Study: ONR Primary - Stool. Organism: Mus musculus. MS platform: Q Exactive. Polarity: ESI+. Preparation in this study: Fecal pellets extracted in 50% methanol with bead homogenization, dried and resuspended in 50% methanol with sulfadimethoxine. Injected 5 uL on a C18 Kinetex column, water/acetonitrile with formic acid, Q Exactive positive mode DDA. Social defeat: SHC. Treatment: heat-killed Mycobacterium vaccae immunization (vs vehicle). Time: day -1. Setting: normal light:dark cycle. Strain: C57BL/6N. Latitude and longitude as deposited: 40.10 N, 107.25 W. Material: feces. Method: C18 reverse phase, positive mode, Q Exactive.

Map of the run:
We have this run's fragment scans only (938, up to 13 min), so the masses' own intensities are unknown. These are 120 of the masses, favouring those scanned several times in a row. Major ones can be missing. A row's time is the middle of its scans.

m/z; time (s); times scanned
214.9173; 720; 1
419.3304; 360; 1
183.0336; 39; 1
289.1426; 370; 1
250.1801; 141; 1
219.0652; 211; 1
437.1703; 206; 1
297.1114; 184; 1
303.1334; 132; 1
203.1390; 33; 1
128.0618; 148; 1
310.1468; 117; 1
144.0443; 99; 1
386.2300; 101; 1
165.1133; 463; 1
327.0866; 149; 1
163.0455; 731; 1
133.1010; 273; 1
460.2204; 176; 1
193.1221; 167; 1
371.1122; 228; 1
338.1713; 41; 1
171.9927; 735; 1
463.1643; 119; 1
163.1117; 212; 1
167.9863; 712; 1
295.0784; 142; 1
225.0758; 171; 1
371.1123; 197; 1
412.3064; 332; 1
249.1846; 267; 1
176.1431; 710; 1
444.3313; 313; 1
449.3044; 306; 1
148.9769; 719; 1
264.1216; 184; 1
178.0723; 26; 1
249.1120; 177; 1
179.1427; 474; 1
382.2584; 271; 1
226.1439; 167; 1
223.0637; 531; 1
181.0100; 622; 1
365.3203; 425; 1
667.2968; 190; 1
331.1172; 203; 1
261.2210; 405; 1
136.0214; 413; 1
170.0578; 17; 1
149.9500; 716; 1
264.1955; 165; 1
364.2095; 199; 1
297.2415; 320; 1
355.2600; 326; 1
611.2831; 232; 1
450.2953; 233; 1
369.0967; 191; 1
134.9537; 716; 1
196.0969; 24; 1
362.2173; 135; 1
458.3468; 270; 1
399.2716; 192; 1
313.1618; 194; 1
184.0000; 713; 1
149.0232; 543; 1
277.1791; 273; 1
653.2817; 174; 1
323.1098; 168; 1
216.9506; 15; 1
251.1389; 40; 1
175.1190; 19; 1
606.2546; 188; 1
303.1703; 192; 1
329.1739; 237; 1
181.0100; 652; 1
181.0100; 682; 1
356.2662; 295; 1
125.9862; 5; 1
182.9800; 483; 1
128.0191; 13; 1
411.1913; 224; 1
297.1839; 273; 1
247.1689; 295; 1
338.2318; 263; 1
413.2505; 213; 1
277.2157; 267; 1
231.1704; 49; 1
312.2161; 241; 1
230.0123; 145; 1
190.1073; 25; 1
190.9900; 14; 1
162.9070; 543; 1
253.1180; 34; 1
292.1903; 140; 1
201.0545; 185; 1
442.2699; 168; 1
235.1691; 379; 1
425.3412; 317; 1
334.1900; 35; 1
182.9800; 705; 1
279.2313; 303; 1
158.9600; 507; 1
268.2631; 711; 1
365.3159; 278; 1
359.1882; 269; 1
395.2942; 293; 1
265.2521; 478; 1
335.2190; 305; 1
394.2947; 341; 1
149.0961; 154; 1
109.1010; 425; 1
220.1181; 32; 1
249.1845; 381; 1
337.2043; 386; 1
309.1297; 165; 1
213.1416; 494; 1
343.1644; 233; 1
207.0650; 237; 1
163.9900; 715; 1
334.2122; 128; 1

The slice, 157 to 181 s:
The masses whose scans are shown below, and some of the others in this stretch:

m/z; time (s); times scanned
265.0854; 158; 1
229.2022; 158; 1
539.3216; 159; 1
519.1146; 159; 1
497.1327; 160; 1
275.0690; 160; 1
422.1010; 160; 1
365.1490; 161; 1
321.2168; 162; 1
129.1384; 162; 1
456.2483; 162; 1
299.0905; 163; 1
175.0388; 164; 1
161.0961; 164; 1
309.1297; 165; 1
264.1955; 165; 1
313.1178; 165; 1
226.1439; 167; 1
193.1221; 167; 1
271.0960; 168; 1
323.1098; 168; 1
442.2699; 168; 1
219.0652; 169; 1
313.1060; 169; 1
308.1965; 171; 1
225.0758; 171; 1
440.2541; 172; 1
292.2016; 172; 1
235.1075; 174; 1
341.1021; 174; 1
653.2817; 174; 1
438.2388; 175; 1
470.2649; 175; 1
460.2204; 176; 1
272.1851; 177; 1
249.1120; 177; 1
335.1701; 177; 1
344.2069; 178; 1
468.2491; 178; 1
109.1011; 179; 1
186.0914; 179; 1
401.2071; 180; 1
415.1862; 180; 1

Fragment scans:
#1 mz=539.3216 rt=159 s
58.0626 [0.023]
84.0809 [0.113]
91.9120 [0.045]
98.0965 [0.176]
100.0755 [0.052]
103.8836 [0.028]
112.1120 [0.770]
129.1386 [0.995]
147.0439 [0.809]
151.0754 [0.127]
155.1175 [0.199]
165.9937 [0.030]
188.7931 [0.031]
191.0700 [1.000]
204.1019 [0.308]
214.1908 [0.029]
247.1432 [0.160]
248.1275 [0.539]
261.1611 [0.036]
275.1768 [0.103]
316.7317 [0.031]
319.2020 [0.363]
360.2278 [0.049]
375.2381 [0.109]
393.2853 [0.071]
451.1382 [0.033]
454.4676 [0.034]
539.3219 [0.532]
Likely formula C30H42N4O5 ([M+H]+, ion C30H43N4O5+). Estimated probability 0.96.
Possible structures for C30H42N4O5 [M+H]+ (probability): 0.13 COc1ccc(C=CC(=O)N2CCCCNCCCNC(c3ccc(O)cc3)CC(=O)NCCC2)cc1OC (in silico) | 0.87 something else
Peaks: 84.0809 C5H10N+ | 98.0965 C6H12N+ | 100.0755 C5H10NO+ | 112.1120 C7H14N+ | 129.1386 C7H17N2+ | 147.0439 C9H7O2+ | 151.0754 C9H11O2+ | 155.1175 C8H15N2O+ | 191.0700 C11H11O3+ | 204.1019 C12H14NO2+ | 247.1432 C14H19N2O2+ | 248.1275 C14H18NO3+ | 319.2020 C18H27N2O3+ | 360.2278 C20H30N3O3+ | 375.2381 C20H31N4O3+ | 393.2853 C21H37N4O3+ | 539.3219 C30H43N4O5+ (precursor)

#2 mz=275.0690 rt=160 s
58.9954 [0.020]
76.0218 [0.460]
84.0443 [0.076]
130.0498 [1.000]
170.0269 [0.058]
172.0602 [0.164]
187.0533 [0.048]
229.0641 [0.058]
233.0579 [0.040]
Ion formula C10H15N2O5S+; adduct and structure open. Estimated probability 0.99. Likely class: Carboxylic acids and derivatives.
Peaks: 76.0218 C2H6NS+ | 84.0443 C4H6NO+ | 130.0498 C5H8NO3+ | 170.0269 C7H8NO2S+ | 172.0602 C7H10NO4+ | 187.0533 C7H11N2O2S+ (C3H4O3 lost) | 229.0641 C9H13N2O3S+ (CH2O2 lost) | 233.0579 C8H13N2O4S+ (C2H2O lost)

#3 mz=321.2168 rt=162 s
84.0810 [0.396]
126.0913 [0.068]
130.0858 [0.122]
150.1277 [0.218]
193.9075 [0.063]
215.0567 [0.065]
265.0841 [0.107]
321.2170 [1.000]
Formula candidates: C18H29N2O3+ 0.73. Top candidate: [M+H]+ of C18H28N2O3. Assuming C18H29N2O3+: peaks explained: 150.1277 C10H16N+, 130.0858 C6H12NO2+, 126.0913 C7H12NO+, 84.0810 C5H10N+. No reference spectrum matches.

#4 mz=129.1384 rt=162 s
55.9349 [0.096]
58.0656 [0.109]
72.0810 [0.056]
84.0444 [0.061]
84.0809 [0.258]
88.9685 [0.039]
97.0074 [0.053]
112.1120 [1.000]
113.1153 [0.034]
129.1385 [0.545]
Ion formula C7H17N2+; adduct and structure open. Estimated probability 1.00.
Peaks: 58.0656 C3H8N+ (C4H9N lost) | 72.0810 C4H10N+ (C3H7N lost) | 84.0809 C5H10N+ (C2H7N lost) | 112.1120 C7H14N+ (NH3 lost) | 129.1385 C7H17N2+ (precursor)

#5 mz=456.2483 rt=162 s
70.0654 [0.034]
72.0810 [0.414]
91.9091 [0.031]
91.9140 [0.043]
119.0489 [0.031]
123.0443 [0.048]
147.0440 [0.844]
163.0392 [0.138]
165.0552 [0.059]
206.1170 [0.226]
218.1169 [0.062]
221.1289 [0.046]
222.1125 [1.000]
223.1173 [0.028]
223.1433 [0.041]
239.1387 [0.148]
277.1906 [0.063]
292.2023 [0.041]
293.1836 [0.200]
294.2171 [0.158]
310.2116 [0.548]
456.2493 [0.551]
Ion formula C25H34N3O5+; adduct and structure open. Estimated probability 0.99.
Peaks: 72.0810 C4H10N+ | 123.0443 C7H7O2+ | 147.0440 C9H7O2+ | 163.0392 C9H7O3+ | 165.0552 C9H9O3+ | 206.1170 C12H16NO2+ | 218.1169 C13H16NO2+ | 221.1289 C12H17N2O2+ | 222.1125 C12H16NO3+ | 223.1433 C12H19N2O2+ | 239.1387 C12H19N2O3+ | 277.1906 C16H25N2O2+ | 292.2023 C16H26N3O2+ | 294.2171 C16H28N3O2+ | 310.2116 C16H28N3O3+ | 456.2493 C25H34N3O5+ (precursor)

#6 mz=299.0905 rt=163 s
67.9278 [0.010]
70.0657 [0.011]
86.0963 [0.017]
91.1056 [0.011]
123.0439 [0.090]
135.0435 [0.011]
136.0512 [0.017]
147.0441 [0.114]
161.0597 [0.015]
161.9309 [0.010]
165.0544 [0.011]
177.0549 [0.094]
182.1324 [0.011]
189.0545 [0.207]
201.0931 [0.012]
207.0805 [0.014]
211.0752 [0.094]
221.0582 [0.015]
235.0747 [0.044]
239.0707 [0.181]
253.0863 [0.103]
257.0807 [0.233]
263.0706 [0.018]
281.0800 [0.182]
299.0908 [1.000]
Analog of Brazilein (O=C1C=CC2=C3c4cc(O)c(O)cc4CC3(O)COC2=C1); mass difference +14.0157, +CH2. 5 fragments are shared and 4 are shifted. Formula C17H14O5, [M+H]+. The link is tentative.
Peaks: 123.0439 C7H7O2+ | 147.0441 C9H7O2+ | 161.0597 C10H9O2+ | 165.0544 C9H9O3+ | 189.0545 C11H9O3+ | 211.0752 C14H11O2+ (C3H4O3 lost) | 235.0747 C16H11O2+ (CH2O2 + H2O lost) | 239.0707 C15H11O3+ (C2H4O2 lost) | 253.0863 C16H13O3+ (CH2O2 lost) | 257.0807 C15H13O4+ (C2H2O lost) | 281.0800 C17H13O4+ (H2O lost) | 299.0908 C17H15O5+ (precursor)

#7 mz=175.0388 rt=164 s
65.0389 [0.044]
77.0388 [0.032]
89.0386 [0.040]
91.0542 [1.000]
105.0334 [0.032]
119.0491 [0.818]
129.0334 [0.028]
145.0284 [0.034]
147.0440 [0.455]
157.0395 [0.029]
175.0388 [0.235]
Ion formula C10H7O3+; adduct and structure open. Estimated probability 1.00.
Peaks: 91.0542 C7H7+ (C3O3 lost) | 119.0491 C8H7O+ (C2O2 lost) | 147.0440 C9H7O2+ (CO lost) | 175.0388 C10H7O3+ (precursor)

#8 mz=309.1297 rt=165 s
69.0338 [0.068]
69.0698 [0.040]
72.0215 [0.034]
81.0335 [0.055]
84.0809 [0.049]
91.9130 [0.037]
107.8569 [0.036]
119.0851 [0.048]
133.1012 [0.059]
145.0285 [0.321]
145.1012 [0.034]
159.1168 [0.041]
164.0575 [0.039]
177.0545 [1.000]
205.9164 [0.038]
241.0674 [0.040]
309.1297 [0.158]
Ion formula probably C14H22NaO6+. This scan alone may not settle the call. Some main peaks are unassigned, so the spectrum may be mixed.

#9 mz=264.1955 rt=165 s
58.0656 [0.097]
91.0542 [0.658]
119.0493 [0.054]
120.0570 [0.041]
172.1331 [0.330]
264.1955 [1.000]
Likely formula C16H26NO2 ([M]+, ion C16H26NO2+). Estimated probability 0.91. Likely class: Benzene and substituted derivatives.
Possible structures for C16H26NO2 [M]+ (probability): 0.18 C[N+](C)(CCCCCCC(=O)O)Cc1ccccc1 (in silico) | 0.82 something else
Peaks: 58.0656 C3H8N+ | 91.0542 C7H7+ | 119.0493 C8H7O+ | 172.1331 C9H18NO2+ (C7H8 lost) | 264.1955 C16H26NO2+ (precursor)

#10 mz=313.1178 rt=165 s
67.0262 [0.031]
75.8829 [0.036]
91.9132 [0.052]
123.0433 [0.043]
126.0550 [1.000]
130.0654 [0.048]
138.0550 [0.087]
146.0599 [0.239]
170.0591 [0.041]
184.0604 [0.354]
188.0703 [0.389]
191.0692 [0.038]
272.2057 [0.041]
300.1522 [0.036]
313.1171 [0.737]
[M+H]+ of C17H16N2O4; best candidate, uncertain: Calipyridone C, Cc1cc(O)cc(=O)n1C(Cc1c[nH]c2ccccc12)C(=O)O. Estimated probability 0.50.
Possible structures for C17H16N2O4 [M+H]+ (probability): 0.50 Calipyridone C, Cc1cc(O)cc(=O)n1C(Cc1c[nH]c2ccccc12)C(=O)O | 0.50 something else
Peaks: 123.0433 C7H7O2+ | 126.0550 C6H8NO2+ | 130.0654 C9H8N+ | 138.0550 C7H8NO2+ | 146.0599 C9H8NO+ | 170.0591 C11H8NO+ | 184.0604 C8H10NO4+ | 188.0703 C11H10NO2+ | 313.1171 C17H17N2O4+ (precursor)

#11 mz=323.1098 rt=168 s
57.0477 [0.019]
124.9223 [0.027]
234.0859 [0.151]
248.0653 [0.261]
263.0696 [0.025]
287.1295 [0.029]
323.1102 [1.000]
Ion formula probably C14H20NaO7+. Estimated probability 0.79.
Peaks: 234.0859 C11H15NaO4+• | 248.0653 C11H13NaO5+• | 323.1102 C14H20NaO7+ (precursor)

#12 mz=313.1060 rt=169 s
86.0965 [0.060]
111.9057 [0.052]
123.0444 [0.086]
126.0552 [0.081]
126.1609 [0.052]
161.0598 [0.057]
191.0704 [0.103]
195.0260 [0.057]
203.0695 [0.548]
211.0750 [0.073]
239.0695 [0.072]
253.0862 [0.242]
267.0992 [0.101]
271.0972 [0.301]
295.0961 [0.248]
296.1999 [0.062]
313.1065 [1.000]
Losses from the precursor: H2O to 295.0961, C2H4O2 to 253.0862. Small ions: 126.0552 C6H8NO2+, 123.0444 C7H7O2+, 86.0965 C5H12N+. Formula candidates: C13H18ClN4O3+ 0.08. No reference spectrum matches.

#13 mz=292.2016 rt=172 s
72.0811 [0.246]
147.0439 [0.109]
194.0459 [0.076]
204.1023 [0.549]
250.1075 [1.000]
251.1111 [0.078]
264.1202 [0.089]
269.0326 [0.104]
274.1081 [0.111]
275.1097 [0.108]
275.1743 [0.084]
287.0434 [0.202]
Ion formula C16H26N3O2+; adduct and structure open. This scan alone may not settle the call.

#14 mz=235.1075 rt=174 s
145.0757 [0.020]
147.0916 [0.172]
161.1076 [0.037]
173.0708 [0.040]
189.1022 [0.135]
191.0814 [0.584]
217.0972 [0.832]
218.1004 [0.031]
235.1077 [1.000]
[M+H]+ of C12H14N2O3; best candidate, uncertain: 4-(2-hydroxyethyl)-6,7-dimethyl-1H-quinoxaline-2,3-dione, Cc1cc2[nH]c(=O)c(=O)n(CCO)c2cc1C. Estimated probability 0.56.
Possible structures for C12H14N2O3 [M+H]+ (probability): 0.56 4-(2-hydroxyethyl)-6,7-dimethyl-1H-quinoxaline-2,3-dione, Cc1cc2[nH]c(=O)c(=O)n(CCO)c2cc1C | 0.44 something else
Peaks: 147.0916 C9H11N2+ (C3H4O3 lost) | 161.1076 C10H13N2+ (C2H2O3 lost) | 173.0708 C10H9N2O+ (C2H6O2 lost) | 189.1022 C11H13N2O+ (CH2O2 lost) | 191.0814 C10H11N2O2+ (C2H4O lost) | 217.0972 C12H13N2O2+ (H2O lost) | 235.1077 C12H15N2O3+ (precursor)

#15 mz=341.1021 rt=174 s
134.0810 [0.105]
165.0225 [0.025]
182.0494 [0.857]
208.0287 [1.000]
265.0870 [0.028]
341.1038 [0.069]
Ion formula probably C19H17O6+. This scan alone may not settle the call.

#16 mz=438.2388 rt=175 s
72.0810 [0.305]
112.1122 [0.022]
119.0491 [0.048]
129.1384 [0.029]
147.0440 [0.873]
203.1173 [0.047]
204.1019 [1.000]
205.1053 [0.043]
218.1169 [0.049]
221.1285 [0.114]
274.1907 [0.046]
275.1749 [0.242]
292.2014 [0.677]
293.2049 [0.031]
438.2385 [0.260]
Formula C25H31N3O4, ion [M+H]+. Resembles Dicoumaroyl Spermidine (O=C(C=Cc1ccc(O)cc1)NCCCCNCCCNC(=O)C=Cc1ccc(O)cc1) but not peak for peak; possibly an isomer. Compound class: Benzenoids / Benzene and substituted derivatives.
Peaks: 72.0810 C4H10N+ | 119.0491 C8H7O+ | 129.1384 C7H17N2+ | 147.0440 C9H7O2+ | 203.1173 C12H15N2O+ | 204.1019 C12H14NO2+ | 221.1285 C12H17N2O2+ | 274.1907 C16H24N3O+ | 275.1749 C16H23N2O2+ | 292.2014 C16H26N3O2+ | 438.2385 C25H32N3O4+ (precursor)

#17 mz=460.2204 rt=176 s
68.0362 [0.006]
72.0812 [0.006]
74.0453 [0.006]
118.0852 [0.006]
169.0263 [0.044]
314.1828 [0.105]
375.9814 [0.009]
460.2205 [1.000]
Elutes with scan 16, and the two masses fit one molecule, C25H31N3O4, as [M+H]+ there and [M+Na]+ here. The ion is then C25H31N3NaO4+.
Possible structures for C25H31N3O4 [M+Na]+ (probability): 0.23 Dicoumaroyl Spermidine, O=C(C=Cc1ccc(O)cc1)NCCCCNCCCNC(=O)C=Cc1ccc(O)cc1 | 0.77 something else
Peaks: 72.0812 C4H10N+ | 169.0263 C9H6NaO2+ | 314.1828 C16H25N3NaO2+ | 460.2205 C25H31N3NaO4+ (precursor)

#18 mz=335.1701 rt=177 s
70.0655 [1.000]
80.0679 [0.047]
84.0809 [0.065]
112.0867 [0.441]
Ion formula probably C16H23N4O4+. Estimated probability 0.63.
Peaks: 70.0655 C4H8N+ | 84.0809 C5H10N+ | 112.0867 C5H10N3+

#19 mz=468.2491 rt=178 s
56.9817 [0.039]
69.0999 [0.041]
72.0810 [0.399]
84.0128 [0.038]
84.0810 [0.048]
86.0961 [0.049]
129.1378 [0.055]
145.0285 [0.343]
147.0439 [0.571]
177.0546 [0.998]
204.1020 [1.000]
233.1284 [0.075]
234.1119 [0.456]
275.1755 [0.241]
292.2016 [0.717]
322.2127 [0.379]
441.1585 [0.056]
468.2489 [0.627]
Tentatively COc1cc(C=CC(=O)N(CCCCN)CCCNC(=O)C=Cc2ccc(O)cc2)ccc1O or a related isomer (C26H33N3O5, [M+H]+). Estimated probability 0.53.
Possible structures for C26H33N3O5 [M+H]+ (probability): 0.24 COc1cc(C=CC(=O)N(CCCCN)CCCNC(=O)C=Cc2ccc(O)cc2)ccc1O | 0.08 COc1cc(C=CC(=O)NCCCCNCCCNC(=O)C=Cc2ccc(O)cc2)ccc1O | 0.03 COc1cc(C=CC(=O)NCCCCN(CCCN)C(=O)C=Cc2ccc(O)cc2)ccc1O | 0.65 something else
Peaks: 72.0810 C4H10N+ | 84.0810 C5H10N+ | 86.0961 C5H12N+ | 129.1378 C7H17N2+ | 145.0285 C9H5O2+ | 147.0439 C9H7O2+ | 177.0546 C10H9O3+ | 204.1020 C12H14NO2+ | 233.1284 C13H17N2O2+ | 234.1119 C13H16NO3+ | 275.1755 C16H23N2O2+ | 292.2016 C16H26N3O2+ | 322.2127 C17H28N3O3+ | 468.2489 C26H34N3O5+ (precursor)

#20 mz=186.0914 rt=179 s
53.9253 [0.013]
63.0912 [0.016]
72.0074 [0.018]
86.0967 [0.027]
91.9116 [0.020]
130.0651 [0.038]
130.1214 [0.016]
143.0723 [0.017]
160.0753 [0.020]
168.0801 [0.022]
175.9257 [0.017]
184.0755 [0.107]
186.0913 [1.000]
Losses from the precursor: H2O to 168.0801. Formula candidates: C12H12NO+ 0.96. Top candidate: [M+H]+ of C12H11NO. Assuming C12H12NO+: assigned product ions: 168.0801 C12H10N+, 160.0753 C10H10NO+, 130.0651 C9H8N+. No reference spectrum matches.

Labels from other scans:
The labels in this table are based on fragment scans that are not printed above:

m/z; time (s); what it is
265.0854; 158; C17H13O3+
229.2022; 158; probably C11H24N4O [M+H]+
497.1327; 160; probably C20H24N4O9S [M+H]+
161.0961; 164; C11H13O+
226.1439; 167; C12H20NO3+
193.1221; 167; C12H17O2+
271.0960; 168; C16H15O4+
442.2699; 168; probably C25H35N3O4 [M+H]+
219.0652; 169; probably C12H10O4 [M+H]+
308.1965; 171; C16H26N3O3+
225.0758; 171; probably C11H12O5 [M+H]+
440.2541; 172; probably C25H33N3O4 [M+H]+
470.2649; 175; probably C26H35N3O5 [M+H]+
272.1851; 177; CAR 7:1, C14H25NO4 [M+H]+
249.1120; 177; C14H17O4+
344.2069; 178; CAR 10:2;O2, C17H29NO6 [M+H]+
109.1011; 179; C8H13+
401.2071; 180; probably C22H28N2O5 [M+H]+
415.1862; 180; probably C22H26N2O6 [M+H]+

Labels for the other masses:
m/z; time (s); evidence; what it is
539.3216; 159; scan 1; probably C30H42N4O5 [M+H]+
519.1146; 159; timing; probably [M+Na]+ of the molecule that gives 497.1327 (C20H24N4O9S)
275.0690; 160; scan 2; C10H15N2O5S+
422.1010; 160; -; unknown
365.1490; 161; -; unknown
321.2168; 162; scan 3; unknown
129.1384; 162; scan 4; C7H17N2+
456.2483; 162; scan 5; C25H34N3O5+
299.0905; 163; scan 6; probably C17H14O5 [M+H]+
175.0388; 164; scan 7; C10H7O3+
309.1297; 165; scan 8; tentatively C14H22NaO6+ (the spectrum may be mixed)
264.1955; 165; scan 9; probably C16H26NO2 [M]+
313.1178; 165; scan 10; tentatively Calipyridone C, C17H16N2O4 [M+H]+
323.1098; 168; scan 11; tentatively C14H20NaO7+
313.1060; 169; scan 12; unknown
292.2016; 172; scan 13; probably C16H26N3O2+
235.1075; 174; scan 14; tentatively 4-(2-hydroxyethyl)-6,7-dimethyl-1H-quinoxaline-2,3-dione, C12H14N2O3 [M+H]+
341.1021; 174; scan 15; tentatively C19H17O6+
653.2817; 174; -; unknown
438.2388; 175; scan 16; tentatively Dicoumaroyl Spermidine or an isomer, C25H31N3O4 [M+H]+
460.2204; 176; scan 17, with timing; probably [M+Na]+ of the molecule that gives 438.2388 (tentatively Dicoumaroyl Spermidine or an isomer)
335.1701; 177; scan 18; tentatively C16H23N4O4+
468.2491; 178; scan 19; tentatively COc1cc(C=CC(=O)N(CCCCN)CCCNC(=O)C=Cc2ccc(O)cc2)ccc1O or an isomer, C26H33N3O5 [M+H]+
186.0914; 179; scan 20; unknown

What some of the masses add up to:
- At 160 s, 2 masses probably come from one molecule, C20H24N4O9S: 497.1327 [M+H]+ and 519.1146 [M+Na]+.
- At 175 s, 2 masses probably come from one molecule, tentatively Dicoumaroyl Spermidine or an isomer (C25H31N3O4): 438.2388 [M+H]+ and 460.2204 [M+Na]+.